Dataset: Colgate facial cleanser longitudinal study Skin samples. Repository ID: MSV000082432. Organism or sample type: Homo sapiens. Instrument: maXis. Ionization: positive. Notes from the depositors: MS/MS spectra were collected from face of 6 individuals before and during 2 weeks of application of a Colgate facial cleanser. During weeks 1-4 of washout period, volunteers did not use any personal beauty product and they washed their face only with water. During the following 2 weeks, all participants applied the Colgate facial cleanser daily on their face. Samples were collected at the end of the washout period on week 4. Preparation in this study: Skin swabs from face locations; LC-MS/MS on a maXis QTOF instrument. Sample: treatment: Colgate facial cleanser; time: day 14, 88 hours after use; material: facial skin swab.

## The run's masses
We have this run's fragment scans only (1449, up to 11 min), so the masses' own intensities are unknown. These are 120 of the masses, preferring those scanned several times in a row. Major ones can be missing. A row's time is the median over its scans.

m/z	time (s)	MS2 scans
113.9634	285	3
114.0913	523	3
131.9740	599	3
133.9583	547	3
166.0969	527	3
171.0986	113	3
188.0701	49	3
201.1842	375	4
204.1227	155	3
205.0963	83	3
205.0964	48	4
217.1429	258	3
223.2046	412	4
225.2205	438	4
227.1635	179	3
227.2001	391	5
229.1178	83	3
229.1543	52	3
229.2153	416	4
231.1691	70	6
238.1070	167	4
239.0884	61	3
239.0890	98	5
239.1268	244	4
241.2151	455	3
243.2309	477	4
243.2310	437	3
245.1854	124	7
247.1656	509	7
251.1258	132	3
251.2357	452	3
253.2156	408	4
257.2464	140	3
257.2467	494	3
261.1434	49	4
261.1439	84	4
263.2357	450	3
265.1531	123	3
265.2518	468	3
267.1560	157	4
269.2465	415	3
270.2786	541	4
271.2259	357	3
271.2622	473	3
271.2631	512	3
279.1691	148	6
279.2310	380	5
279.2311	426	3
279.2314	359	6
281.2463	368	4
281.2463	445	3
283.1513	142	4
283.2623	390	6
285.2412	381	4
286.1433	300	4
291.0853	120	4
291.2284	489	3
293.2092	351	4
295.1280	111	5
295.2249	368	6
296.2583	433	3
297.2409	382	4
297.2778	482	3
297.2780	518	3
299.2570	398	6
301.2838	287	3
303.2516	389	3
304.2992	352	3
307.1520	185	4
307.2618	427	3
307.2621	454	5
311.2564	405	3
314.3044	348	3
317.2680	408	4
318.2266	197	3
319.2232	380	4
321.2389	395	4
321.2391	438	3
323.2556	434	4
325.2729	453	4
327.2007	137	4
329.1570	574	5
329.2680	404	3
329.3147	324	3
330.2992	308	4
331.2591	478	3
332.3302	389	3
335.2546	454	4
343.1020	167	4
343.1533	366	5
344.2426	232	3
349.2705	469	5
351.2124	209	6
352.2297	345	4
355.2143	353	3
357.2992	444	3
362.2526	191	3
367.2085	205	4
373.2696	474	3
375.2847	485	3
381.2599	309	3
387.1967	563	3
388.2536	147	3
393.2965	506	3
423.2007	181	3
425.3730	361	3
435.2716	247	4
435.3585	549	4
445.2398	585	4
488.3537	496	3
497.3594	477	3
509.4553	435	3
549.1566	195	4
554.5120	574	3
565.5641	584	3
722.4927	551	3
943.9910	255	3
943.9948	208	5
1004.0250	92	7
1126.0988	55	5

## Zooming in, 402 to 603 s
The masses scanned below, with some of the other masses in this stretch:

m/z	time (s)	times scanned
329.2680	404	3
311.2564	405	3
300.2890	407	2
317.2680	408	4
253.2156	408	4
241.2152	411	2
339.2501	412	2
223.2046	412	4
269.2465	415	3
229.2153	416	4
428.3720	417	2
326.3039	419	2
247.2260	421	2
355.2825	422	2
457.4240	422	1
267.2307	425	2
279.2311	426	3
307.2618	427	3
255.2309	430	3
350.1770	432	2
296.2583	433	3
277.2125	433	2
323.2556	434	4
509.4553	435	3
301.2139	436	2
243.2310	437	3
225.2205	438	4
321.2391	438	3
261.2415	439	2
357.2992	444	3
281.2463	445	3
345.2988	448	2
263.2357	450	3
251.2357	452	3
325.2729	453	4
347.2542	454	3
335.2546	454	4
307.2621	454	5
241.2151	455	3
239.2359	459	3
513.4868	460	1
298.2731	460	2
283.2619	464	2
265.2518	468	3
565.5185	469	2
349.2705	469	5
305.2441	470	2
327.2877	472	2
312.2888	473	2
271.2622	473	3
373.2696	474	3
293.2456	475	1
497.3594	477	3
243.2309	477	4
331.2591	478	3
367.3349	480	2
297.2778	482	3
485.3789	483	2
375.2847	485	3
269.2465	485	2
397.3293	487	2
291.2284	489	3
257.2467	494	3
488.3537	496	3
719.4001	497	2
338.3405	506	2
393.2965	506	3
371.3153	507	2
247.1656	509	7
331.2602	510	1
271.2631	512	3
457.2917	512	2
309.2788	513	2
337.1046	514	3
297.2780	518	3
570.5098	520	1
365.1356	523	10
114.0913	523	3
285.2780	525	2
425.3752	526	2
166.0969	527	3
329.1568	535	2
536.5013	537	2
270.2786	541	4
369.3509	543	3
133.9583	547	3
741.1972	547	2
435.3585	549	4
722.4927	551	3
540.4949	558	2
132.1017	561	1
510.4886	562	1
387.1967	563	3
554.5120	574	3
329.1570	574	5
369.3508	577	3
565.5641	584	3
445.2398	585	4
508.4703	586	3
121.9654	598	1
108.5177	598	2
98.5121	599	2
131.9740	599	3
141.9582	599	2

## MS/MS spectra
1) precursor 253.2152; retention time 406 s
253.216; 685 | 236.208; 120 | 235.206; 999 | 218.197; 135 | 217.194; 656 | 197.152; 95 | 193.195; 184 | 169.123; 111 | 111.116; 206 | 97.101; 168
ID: Ion formula C16H29O2+; adduct and structure open. (p = 0.99).
Peak assignments: 97.101 C7H13+; 111.116 C8H15+; 169.123 C10H17O2+ (C6H12 lost); 193.195 C14H25+ (C2H4O2 lost); 197.152 C12H21O2+ (C4H8 lost); 217.194 C16H25+ (2 H2O lost); 235.206 C16H27O+ (H2O lost); 253.216 C16H29O2+ precursor

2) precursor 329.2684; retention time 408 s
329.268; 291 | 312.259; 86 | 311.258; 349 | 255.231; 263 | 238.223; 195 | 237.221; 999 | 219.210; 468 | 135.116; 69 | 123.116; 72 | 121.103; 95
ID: Ion formula C19H37O4+; adduct and structure open. May be an in-source fragment. (p = 1.00).
Peak assignments: 123.116 C9H15+; 135.116 C10H15+; 219.210 C16H27+; 237.221 C16H29O+ (C3H8O3 lost); 255.231 C16H31O2+ (C3H6O2 lost); 311.258 C19H35O3+ (H2O lost); 329.268 C19H37O4+ precursor

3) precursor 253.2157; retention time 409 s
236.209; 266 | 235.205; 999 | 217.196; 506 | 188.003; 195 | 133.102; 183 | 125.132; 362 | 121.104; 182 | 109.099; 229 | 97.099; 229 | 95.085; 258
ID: Ion formula C16H29O2+; adduct and structure open. May be an in-source fragment. (p = 0.99).
Peak assignments: 95.085 C7H11+; 125.132 C9H17+; 133.102 C10H13+; 217.196 C16H25+ (2 H2O lost); 235.205 C16H27O+ (H2O lost)

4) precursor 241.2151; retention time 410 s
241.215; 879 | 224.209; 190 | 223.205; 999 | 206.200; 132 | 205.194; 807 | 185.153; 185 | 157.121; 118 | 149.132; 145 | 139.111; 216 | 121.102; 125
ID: C15H29O2+; most likely C15H28O2 as [M+H]+. No structure assigned. (p = 0.94).
Peak assignments: 121.102 C9H13+; 139.111 C9H15O+; 157.121 C9H17O2+ (C6H12 lost); 185.153 C11H21O2+ (C4H8 lost); 205.194 C15H25+ (2 H2O lost); 223.205 C15H27O+ (H2O lost); 241.215 C15H29O2+ precursor

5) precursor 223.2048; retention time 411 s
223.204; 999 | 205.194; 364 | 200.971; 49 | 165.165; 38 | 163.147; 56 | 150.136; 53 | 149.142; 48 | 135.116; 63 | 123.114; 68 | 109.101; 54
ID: Comes out with scan 4, and together they fit one molecule, C15H28O2, as [M+H]+ there and [M+H-H2O]+ here. The ion is then C15H27O+.
Peak assignments: 109.101 C8H13+; 135.116 C10H15+ (C5H12O lost); 163.147 C12H19+ (C3H8O lost); 205.194 C15H25+ (H2O lost); 223.204 C15H27O+ precursor
Chance of each structure for C15H26O [M+H]+: gamma-Eudesmol, CC1=C2CC(C(C)(C)O)CCC2(C)CCC1 0.17; Guaiol(-), CC1CCC(C(C)(C)O)CC2=C1CCC2C 0.06; Eremoligenol, CC1CCC=C2CCC(C(C)(C)O)CC21C 0.05; CC1C=C2CC(C(C)(C)O)CCC2(C)CC1 0.05; something else 0.67

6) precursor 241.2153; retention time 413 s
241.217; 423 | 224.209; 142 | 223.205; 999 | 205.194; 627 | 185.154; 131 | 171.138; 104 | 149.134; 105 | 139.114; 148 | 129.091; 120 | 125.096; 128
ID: C15H29O2+; most likely C15H28O2 as [M+H]+. No structure assigned. (p = 0.93).
Peak assignments: 125.096 C8H13O+; 129.091 C7H13O2+; 171.138 C10H19O2+ (C5H10 lost); 185.154 C11H21O2+ (C4H8 lost); 205.194 C15H25+ (2 H2O lost); 223.205 C15H27O+ (H2O lost); 241.217 C15H29O2+ precursor

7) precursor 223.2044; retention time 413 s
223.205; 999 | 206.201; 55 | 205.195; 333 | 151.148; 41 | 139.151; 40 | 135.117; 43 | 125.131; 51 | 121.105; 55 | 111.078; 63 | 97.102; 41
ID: Elutes with scan 4, and the two masses fit one molecule, C15H28O2, as [M+H]+ there and [M+H-H2O]+ here. That would make the ion C15H27O+.
Peak assignments: 97.102 C7H13+; 125.131 C9H17+ (C6H10O lost); 135.117 C10H15+ (C5H12O lost); 151.148 C11H19+ (C4H8O lost); 205.195 C15H25+ (H2O lost); 223.205 C15H27O+ precursor
Chance of each structure for C15H26O [M+H]+: Guaiol(-), CC1CCC(C(C)(C)O)CC2=C1CCC2C 0.34; Patchoulol, CC1CCC2(O)C(C)(C)C3CCC2(C)C1C3 0.05; 1,4,4,11-tetramethyltricyclo[5.3.1.03,8]undecan-3-ol, CC1C2CCC(C)(C)C3(O)CC1(C)CCC23 0.05; something else 0.56

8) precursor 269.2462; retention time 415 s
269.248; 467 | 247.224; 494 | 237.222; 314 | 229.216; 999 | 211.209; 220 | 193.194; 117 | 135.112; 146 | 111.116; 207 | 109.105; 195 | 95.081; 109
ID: Ion formula C17H33O2+; adduct and structure open. (p = 0.92).
Peak assignments: 111.116 C8H15+; 193.194 C14H25+ (C3H8O2 lost); 229.216 C14H29O2+ (C3H4 lost); 237.222 C16H29O+ (CH4O lost); 269.248 C17H33O2+ precursor

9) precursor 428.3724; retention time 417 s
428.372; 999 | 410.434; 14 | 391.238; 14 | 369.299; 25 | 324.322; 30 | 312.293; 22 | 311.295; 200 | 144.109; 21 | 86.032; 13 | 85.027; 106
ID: Ion formula C25H50NO4+; adduct and structure open. (p = 0.94). Likely class: Fatty Acyls.
Peak assignments: 311.295 C20H39O2+; 369.299 C22H41O4+ (C3H9N lost); 428.372 C25H50NO4+ precursor

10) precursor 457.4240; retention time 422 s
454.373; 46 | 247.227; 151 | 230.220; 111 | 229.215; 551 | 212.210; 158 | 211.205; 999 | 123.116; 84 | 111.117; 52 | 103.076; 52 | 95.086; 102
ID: Ion formula C28H57O4+; adduct and structure open. (p = 0.99).
Peak assignments: 95.086 C7H11+; 103.076 C5H11O2+; 111.117 C8H15+; 123.116 C9H15+; 211.205 C14H27O+; 229.215 C14H29O2+; 247.227 C14H31O3+

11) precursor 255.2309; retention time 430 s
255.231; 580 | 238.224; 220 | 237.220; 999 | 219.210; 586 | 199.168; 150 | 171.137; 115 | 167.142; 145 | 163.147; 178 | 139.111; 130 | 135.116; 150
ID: Ion formula C16H31O2+; adduct and structure open. May be an in-source fragment. (p = 1.00).
Peak assignments: 135.116 C10H15+; 139.111 C9H15O+; 167.142 C11H19O+ (C5H12O lost); 171.137 C10H19O2+ (C6H12 lost); 199.168 C12H23O2+ (C4H8 lost); 219.210 C16H27+ (2 H2O lost); 237.220 C16H29O+ (H2O lost); 255.231 C16H31O2+ precursor

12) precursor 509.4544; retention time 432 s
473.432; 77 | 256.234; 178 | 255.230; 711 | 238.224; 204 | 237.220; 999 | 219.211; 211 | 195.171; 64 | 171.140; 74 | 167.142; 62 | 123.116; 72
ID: Ion formula C32H61O4+; adduct and structure open. This ion alone may not settle the call. (p = 0.98).
Peak assignments: 123.116 C9H15+; 167.142 C11H19O+; 219.211 C16H27+; 237.220 C16H29O+; 255.230 C16H31O2+; 473.432 C32H57O2+ (2 H2O lost)

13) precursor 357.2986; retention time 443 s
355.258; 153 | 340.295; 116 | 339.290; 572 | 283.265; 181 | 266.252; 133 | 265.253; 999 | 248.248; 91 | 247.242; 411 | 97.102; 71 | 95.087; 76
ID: [M+H]+ of C21H40O4. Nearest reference: MG 18:1; the fit is partial.
Peak assignments: 97.102 C7H13+; 247.242 C18H31+; 265.253 C18H33O+ (C3H8O3 lost); 283.265 C18H35O2+ (C3H6O2 lost); 339.290 C21H39O3+ (H2O lost)

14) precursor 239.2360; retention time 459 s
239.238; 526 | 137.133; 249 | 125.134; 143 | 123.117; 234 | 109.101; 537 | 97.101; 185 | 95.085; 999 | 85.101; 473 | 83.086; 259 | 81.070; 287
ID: Ion formula C16H31O+; adduct and structure open. (p = 1.00). Likely class: Fatty Acyls.
Peak assignments: 81.070 C6H9+; 83.086 C6H11+; 85.101 C6H13+; 95.085 C7H11+; 97.101 C7H13+; 109.101 C8H13+; 123.117 C9H15+; 137.133 C10H17+; 239.238 C16H31O+ precursor

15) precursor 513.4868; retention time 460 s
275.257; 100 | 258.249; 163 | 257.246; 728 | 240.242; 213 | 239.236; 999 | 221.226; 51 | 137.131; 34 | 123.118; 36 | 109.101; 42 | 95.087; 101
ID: Ion formula C32H65O4+; adduct and structure open. (p = 0.96).
Peak assignments: 109.101 C8H13+; 221.226 C16H29+; 239.236 C16H31O+; 257.246 C16H33O2+; 275.257 C16H35O3+

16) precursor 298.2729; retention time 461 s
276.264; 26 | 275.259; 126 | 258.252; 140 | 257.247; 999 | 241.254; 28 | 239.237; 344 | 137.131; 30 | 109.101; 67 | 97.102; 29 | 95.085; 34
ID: Ion formula C18H36NO2+; adduct and structure open. (p = 0.95).
Peak assignments: 109.101 C8H13+; 239.237 C16H31O+ (C2H5NO lost); 257.247 C16H33O2+ (C2H3N lost)

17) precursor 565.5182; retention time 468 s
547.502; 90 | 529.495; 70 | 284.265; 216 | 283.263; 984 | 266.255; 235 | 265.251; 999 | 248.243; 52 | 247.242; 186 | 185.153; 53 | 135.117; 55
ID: Ion formula C36H69O4+; adduct and structure open. (p = 1.00).
Peak assignments: 135.117 C10H15+; 185.153 C11H21O2+; 247.242 C18H31+; 265.251 C18H33O+; 283.263 C18H35O2+; 529.495 C36H65O2+ (2 H2O lost)

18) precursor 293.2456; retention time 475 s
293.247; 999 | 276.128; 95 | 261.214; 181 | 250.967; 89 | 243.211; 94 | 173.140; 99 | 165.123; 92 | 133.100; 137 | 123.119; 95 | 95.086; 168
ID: Ion formula C17H34NaO2+; adduct and structure open. This ion alone may not settle the call.

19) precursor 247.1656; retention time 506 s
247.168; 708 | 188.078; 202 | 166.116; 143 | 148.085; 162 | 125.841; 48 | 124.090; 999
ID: Ion formula C12H19N6+; adduct and structure open. A better scan would help confirm this. Much of the strong signal is not assigned to this ion.

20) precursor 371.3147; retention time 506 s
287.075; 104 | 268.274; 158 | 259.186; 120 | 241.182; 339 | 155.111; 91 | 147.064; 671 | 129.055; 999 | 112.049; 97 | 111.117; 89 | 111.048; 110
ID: Ion formula C22H43O4+; adduct and structure open. A better scan would help confirm this. (p = 0.97).
Peak assignments: 111.117 C8H15+; 129.055 C6H9O3+; 147.064 C6H11O4+

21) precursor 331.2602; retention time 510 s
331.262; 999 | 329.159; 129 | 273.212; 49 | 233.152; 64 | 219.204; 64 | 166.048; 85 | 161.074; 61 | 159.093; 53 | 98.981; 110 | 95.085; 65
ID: Ion formula C20H36NaO2+; adduct and structure open. This ion alone may not settle the call.

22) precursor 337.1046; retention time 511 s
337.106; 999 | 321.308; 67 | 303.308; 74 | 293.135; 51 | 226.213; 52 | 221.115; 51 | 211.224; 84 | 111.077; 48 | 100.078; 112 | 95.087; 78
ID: Best ion formula, uncertain: C18H18NaO5+. A better scan would help confirm this.

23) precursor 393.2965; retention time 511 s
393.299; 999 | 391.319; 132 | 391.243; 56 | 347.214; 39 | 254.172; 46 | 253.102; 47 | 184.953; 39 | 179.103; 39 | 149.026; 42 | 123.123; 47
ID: Best ion formula, uncertain: C24H41O4+. A better scan would help confirm this.

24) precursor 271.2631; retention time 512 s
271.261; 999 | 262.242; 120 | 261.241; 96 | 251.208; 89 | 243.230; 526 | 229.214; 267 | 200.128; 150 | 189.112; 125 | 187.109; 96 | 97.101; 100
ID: Tentatively Ethyl pentadecanoate, CCCCCCCCCCCCCCC(=O)OCC or a related isomer (C17H34O2, [M+H]+). (p = 0.51).
Peak assignments: 97.101 C7H13+; 229.214 C14H29O2+ (C3H6 lost); 243.230 C15H31O2+ (C2H4 lost); 271.261 C17H35O2+ precursor
Chance of each structure for C17H34O2 [M+H]+: Ethyl pentadecanoate, CCCCCCCCCCCCCCC(=O)OCC 0.35; Isopropyl myristate, CCCCCCCCCCCCCC(=O)OC(C)C 0.27; something else 0.38

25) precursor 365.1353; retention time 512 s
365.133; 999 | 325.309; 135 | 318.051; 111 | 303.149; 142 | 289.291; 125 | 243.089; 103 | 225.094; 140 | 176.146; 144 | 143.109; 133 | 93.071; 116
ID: Best ion formula, uncertain: C20H22NaO5+. This ion alone may not settle the call.

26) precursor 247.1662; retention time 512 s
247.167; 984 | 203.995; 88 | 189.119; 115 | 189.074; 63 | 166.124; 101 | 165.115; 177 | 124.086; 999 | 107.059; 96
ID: Ion formula C12H19N6+; adduct and structure open. A better scan would help confirm this. (p = 0.94).
Peak assignments: 124.086 C6H10N3+; 165.115 C8H13N4+ (C4H6N2 lost); 247.167 C12H19N6+ precursor

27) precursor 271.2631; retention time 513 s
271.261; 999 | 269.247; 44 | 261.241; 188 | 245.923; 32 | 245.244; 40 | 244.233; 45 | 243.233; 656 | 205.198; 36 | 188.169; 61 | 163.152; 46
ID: C17H35O2+; most likely C17H34O2 as [M+H]+. No structure assigned. (p = 0.95). Likely class: Fatty Acyls.
Peak assignments: 243.233 C15H31O2+ (C2H4 lost); 271.261 C17H35O2+ precursor

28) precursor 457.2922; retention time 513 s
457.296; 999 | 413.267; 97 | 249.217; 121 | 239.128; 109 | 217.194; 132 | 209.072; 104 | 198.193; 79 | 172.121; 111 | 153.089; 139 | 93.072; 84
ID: Best ion formula, uncertain: C26H42NaO5+. This ion alone may not settle the call.

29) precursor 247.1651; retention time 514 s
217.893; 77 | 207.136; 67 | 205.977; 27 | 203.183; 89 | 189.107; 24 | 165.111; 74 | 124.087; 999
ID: The ion at 124.087 would be the monomer if this is a proton-bound dimer. Formula candidates: C11H23N2O4+, score 0.13.

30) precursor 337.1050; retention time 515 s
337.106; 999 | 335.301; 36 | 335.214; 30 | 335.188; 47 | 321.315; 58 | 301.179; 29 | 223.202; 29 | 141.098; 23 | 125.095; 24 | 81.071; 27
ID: Best ion formula, uncertain: C18H18NaO5+. A better scan would help confirm this.

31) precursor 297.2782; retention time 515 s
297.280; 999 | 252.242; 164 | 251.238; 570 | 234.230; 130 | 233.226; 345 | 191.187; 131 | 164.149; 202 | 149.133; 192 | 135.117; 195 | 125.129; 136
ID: Tentatively the lipid FA 17:1 ethyl ester (C19H36O2, [M+H]+).

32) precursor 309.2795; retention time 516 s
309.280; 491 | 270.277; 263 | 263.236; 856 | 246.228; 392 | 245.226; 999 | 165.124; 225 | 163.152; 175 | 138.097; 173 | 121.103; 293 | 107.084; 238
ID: Likely the lipid FA 18:2 ethyl ester (C20H36O2, [M+H]+).

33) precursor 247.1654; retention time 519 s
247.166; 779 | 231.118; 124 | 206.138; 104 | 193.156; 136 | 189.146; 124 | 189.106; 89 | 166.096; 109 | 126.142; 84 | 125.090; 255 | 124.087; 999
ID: Ion formula C12H19N6+; adduct and structure open. A better scan would help confirm this. (p = 0.93).
Peak assignments: 124.087 C6H10N3+; 206.138 C10H16N5+ (C2H3N lost); 247.166 C12H19N6+ precursor

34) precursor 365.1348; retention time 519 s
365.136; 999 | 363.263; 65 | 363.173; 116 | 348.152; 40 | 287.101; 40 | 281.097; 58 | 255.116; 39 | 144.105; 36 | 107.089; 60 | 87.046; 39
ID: Ion formula C20H22NaO5+; adduct and structure open. This ion alone may not settle the call.

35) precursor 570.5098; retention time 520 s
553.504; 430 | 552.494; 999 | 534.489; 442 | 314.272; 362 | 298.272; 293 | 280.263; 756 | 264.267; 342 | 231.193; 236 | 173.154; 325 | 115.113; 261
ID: Tentatively the lipid Cer 34:1;O4 (C34H67NO5, [M+H]+). (p = 0.50).
Peak assignments: 115.113 C7H15O+; 173.154 C10H21O2+; 264.267 C18H34N+; 280.263 C18H34NO+; 298.272 C18H36NO2+; 534.489 C34H64NO3+ (2 H2O lost); 552.494 C34H66NO4+ (H2O lost)

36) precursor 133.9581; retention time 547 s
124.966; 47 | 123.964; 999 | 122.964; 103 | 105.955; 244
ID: Reads as inorganic or metal-containing ion. A better scan would help confirm this. (p = 0.75)

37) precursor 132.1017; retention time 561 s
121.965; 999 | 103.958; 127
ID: Ion formula C6H14NO2+; adduct and structure open. A better scan would help confirm this. Much of the strong signal is not assigned to this ion.

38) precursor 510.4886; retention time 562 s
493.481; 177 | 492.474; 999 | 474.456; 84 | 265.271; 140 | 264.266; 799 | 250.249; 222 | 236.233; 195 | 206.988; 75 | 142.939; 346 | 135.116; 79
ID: ceramide; Cer 18:1;O2/14:0; C32H63NO3; [M+H]+.
Peak assignments: 135.116 C10H15+; 492.474 C32H62NO2+ (H2O lost)

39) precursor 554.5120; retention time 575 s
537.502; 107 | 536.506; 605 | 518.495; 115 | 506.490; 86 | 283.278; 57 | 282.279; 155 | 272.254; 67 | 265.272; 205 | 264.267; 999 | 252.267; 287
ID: C34H68NO4+; most likely C34H67NO4 as [M+H]+. No structure assigned. (p = 0.95). Likely class: Organooxygen compounds.
Peak assignments: 252.267 C17H34N+; 264.267 C18H34N+; 282.279 C18H36NO+; 506.490 C33H64NO2+ (CH4O2 lost); 518.495 C34H64NO2+ (2 H2O lost); 536.506 C34H66NO3+ (H2O lost)

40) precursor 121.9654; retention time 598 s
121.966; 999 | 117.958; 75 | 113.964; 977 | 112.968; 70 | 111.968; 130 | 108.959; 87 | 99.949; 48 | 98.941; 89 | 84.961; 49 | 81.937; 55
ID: Reads as inorganic or metal-containing ion. (p = 0.80)

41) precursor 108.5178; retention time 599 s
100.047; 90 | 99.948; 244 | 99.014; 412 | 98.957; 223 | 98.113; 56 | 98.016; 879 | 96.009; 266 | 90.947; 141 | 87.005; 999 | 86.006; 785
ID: Reads as inorganic or metal-containing ion. A better scan would help confirm this. (p = 0.73)

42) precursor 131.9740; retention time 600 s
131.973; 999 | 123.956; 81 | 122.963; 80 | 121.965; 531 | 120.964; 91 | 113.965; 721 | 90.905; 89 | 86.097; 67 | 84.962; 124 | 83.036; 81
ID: Reads as inorganic or metal-containing ion. (p = 0.80)

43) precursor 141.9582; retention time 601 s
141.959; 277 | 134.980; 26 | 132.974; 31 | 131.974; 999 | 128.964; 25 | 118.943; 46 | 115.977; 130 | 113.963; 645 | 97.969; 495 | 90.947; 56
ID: Reads as inorganic or metal-containing ion. (p = 0.80)

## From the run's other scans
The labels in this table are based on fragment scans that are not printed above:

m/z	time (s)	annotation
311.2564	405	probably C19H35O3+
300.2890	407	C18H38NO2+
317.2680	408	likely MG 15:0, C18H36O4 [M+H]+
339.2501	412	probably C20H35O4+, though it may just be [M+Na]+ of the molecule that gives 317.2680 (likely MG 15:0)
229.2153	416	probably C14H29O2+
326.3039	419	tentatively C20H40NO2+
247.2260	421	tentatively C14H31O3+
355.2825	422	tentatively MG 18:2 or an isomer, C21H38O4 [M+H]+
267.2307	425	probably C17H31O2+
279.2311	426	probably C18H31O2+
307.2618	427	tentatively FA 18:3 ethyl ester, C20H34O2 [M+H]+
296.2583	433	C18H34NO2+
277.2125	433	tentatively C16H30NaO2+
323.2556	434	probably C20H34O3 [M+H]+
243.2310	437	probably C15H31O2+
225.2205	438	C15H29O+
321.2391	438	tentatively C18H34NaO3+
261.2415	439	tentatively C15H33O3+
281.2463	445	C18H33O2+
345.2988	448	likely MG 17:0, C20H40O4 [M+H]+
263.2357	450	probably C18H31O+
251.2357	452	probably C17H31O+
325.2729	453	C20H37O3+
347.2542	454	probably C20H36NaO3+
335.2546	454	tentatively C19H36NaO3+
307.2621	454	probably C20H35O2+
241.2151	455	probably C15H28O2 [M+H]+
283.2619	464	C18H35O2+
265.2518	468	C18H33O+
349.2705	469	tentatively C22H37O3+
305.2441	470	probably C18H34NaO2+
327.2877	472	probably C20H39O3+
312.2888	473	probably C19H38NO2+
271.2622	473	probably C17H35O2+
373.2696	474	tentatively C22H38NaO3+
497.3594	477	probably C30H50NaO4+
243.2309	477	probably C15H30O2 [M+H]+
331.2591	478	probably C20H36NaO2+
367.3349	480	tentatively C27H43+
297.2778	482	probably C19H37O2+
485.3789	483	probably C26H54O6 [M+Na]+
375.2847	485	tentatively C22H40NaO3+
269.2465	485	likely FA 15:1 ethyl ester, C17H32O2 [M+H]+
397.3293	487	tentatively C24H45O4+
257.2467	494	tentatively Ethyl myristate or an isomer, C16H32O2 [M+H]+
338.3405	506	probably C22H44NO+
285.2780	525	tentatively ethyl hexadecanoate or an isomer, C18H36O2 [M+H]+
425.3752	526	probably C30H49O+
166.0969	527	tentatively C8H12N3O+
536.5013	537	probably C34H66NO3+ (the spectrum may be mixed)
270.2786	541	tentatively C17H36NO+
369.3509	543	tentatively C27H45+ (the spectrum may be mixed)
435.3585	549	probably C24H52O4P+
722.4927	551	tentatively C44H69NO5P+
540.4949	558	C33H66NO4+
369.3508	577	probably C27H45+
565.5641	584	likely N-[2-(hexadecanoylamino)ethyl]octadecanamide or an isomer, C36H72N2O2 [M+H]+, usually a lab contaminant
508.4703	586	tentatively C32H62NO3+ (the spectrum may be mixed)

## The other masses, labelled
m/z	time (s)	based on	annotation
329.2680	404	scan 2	C19H37O4+
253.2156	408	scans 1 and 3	C16H29O2+
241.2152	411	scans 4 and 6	probably C15H28O2 [M+H]+
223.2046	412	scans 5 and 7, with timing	probably [M+H-H2O]+ of the molecule that gives 241.2152 (C15H28O2)
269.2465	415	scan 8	C17H33O2+
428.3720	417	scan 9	C25H50NO4+
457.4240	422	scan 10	C28H57O4+
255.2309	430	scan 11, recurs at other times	C16H31O2+ (perhaps background, or a peak's tail)
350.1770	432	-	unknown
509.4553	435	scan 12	probably C32H61O4+
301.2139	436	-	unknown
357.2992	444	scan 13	tentatively MG 18:1 or an isomer, C21H40O4 [M+H]+
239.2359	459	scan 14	C16H31O+
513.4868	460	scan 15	C32H65O4+
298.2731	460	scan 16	C18H36NO2+
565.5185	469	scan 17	C36H69O4+
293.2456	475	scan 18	probably C17H34NaO2+
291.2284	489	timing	probably [M+Na]+ of the molecule that gives 269.2465 (likely FA 15:1 ethyl ester)
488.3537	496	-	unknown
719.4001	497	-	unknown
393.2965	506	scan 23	tentatively C24H41O4+
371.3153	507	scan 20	probably C22H43O4+
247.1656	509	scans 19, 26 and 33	probably C12H19N6+ (the spectrum may be mixed)
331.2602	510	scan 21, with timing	probably [M+Na]+ of the molecule that gives 309.2788 (likely FA 18:2 ethyl ester)
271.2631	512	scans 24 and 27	tentatively Ethyl pentadecanoate or an isomer, C17H34O2 [M+H]+
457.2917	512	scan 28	tentatively C26H42NaO5+
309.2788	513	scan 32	likely FA 18:2 ethyl ester, C20H36O2 [M+H]+
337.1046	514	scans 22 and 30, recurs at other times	tentatively C18H18NaO5+ (perhaps background, or a peak's tail)
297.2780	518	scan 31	tentatively FA 17:1 ethyl ester, C19H36O2 [M+H]+
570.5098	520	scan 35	tentatively Cer 34:1;O4, C34H67NO5 [M+H]+
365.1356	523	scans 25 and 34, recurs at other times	tentatively C20H22NaO5+ (perhaps background, or a peak's tail)
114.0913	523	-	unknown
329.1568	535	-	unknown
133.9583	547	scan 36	probably an inorganic or metal-containing ion
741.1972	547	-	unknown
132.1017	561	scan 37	probably C6H14NO2+ (the spectrum may be mixed)
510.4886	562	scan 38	Cer 18:1;O2/14:0, C32H63NO3 [M+H]+
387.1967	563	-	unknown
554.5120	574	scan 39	probably C34H67NO4 [M+H]+
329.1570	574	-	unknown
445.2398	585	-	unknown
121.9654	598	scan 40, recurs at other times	probably an inorganic or metal-containing ion (perhaps background, or a peak's tail)
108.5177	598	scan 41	probably an inorganic or metal-containing ion
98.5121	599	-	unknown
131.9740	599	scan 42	probably an inorganic or metal-containing ion
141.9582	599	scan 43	probably an inorganic or metal-containing ion

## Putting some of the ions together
- At 411 s, 2 masses probably come from one molecule, C15H28O2: 241.2152 [M+H]+ and 223.2046 [M+H-H2O]+.
- At 485 s, 2 masses probably come from one molecule, likely FA 15:1 ethyl ester (C17H32O2): 269.2465 [M+H]+ and 291.2284 [M+Na]+.
- At 513 s, 2 masses probably come from one molecule, likely FA 18:2 ethyl ester (C20H36O2): 309.2788 [M+H]+ and 331.2602 [M+Na]+.